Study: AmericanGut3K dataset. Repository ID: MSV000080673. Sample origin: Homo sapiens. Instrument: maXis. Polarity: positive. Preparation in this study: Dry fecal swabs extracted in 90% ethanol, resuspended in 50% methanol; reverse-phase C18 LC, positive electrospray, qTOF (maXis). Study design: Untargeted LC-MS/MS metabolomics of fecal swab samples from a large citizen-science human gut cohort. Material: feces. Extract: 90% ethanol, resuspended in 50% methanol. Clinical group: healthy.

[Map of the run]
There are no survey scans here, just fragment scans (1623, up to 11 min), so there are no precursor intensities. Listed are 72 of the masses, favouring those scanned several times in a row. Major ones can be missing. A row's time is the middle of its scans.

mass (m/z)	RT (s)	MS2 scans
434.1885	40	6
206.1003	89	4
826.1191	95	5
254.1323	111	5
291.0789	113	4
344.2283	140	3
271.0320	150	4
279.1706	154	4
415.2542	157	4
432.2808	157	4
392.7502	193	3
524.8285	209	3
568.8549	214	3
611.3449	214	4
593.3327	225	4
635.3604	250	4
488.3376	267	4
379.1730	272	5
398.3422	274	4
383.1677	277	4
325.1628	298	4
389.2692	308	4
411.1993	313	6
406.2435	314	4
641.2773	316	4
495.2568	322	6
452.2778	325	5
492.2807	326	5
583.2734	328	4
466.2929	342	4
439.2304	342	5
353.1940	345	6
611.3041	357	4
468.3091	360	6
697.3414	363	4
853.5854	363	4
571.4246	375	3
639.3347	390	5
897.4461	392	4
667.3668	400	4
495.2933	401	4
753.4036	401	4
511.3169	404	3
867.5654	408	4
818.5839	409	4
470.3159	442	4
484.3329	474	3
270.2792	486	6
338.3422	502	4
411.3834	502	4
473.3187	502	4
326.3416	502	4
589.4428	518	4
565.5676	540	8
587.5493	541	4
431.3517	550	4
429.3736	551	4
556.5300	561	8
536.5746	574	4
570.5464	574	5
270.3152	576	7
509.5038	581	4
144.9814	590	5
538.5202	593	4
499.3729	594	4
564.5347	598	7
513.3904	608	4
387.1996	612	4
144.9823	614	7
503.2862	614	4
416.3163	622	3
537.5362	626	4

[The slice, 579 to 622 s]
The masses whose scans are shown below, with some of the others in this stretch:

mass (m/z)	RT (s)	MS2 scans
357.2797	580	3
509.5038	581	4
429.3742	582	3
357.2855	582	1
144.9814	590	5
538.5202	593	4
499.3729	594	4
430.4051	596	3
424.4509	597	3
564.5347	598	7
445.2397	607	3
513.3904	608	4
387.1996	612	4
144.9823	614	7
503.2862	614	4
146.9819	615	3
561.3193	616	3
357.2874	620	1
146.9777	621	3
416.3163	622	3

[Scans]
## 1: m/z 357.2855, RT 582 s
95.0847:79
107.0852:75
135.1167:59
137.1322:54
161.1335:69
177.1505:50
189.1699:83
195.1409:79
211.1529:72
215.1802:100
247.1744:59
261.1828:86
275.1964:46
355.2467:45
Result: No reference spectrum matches. Tentative formulas, best first: C18H37N4O3+ 0.10. Low-mass fragments fit 137.1322 C10H17+, 135.1167 C10H15+, 107.0852 C8H11+, 95.0847 C7H11+.

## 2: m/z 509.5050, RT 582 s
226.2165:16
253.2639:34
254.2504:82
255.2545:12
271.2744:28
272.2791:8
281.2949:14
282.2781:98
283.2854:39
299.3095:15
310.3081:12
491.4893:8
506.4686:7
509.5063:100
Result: Fragments: 282.2781 C18H36NO+, 253.2639 C16H33N2+. Ion C32H65N2O2+, likely [M+H]+ of C32H64N2O2; structure open. Estimated probability 0.92.
Ranked candidates for C32H64N2O2 [M+H]+:
N-[2-(tetradecanoylamino)ethyl]hexadecanamide, CCCCCCCCCCCCCCCC(=O)NCCNC(=O)CCCCCCCCCCCCC 50%
something else 50%

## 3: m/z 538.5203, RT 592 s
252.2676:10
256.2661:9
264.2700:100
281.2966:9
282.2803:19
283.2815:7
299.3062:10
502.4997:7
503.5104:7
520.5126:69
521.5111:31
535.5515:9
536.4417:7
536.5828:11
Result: Assigned product ions: 502.4997 C34H64NO+, 282.2803 C18H36NO+, 252.2676 C17H34N+. [M+H]+ of Cer 18:1;O2/16:0, C34H67NO3 (rule-based lipid annotation).

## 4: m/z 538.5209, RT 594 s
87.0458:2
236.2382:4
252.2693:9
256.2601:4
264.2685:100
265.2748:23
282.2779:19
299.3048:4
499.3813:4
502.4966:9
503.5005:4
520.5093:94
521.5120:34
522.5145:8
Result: Peaks explained: 520.5093 C34H66NO2+, 282.2779 C18H36NO+, 264.2685 C18H34N+. The fragments point to ceramide: Cer 18:1;O2/16:0, C34H67NO3, [M+H]+.

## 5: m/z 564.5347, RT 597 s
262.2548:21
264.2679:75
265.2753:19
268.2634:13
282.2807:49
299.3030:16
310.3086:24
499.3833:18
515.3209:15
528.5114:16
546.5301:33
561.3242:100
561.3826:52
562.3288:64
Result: Assigned ions: 528.5114 C36H66NO+, 310.3086 C20H40NO+, 268.2634 C17H34NO+, 264.2679 C18H34N+. [M+H]+ of Cer 18:1;O2/18:1, C36H69NO3 (rule-based lipid annotation).

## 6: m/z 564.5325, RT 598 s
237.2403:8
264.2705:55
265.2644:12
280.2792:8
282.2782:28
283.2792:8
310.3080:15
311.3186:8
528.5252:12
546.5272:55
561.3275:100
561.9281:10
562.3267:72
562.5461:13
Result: Peaks explained: 310.3080 C20H40NO+, 282.2782 C18H36NO+. Level 3: Cer 18:1;O2/18:1 | C36H69NO3 | [M+H]+.

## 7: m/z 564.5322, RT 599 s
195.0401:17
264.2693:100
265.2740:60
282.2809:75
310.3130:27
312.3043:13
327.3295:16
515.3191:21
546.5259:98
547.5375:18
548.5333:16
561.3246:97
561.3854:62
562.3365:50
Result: Fragment formulas: 546.5259 C36H68NO2+, 264.2693 C18H34N+. The fragments point to ceramide: Cer 18:1;O2/18:1, C36H69NO3, [M+H]+.

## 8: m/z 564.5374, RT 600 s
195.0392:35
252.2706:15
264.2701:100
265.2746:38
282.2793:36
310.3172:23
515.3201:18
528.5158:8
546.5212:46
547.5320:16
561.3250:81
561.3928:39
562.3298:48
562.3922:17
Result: Peaks explained: 546.5212 C36H68NO2+, 528.5158 C36H66NO+, 282.2793 C18H36NO+. [M+H]+ of Cer 18:1;O2/18:1, C36H69NO3 (rule-based lipid annotation).

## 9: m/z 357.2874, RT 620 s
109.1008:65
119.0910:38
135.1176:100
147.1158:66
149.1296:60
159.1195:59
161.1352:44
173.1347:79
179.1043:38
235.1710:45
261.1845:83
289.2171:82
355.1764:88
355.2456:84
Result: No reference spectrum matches. Formula: undetermined. Low-mass fragments fit 147.1158 C11H15+, 135.1176 C10H15+, 109.1008 C8H13+.

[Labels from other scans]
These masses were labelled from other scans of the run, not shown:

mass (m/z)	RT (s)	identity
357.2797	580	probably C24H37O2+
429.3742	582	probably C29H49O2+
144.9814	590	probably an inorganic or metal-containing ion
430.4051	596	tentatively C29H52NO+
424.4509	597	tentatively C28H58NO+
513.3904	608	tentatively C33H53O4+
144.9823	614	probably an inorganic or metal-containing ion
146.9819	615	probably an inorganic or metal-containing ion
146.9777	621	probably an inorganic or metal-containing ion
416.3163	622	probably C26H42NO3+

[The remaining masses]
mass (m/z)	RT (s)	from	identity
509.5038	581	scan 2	probably C32H64N2O2 [M+H]+
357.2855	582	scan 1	no label
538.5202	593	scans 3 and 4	Cer 18:1;O2/16:0, C34H67NO3 [M+H]+
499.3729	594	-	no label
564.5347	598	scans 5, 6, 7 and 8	Cer 18:1;O2/18:1, C36H69NO3 [M+H]+
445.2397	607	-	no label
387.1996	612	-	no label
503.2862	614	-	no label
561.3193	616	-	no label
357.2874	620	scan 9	no label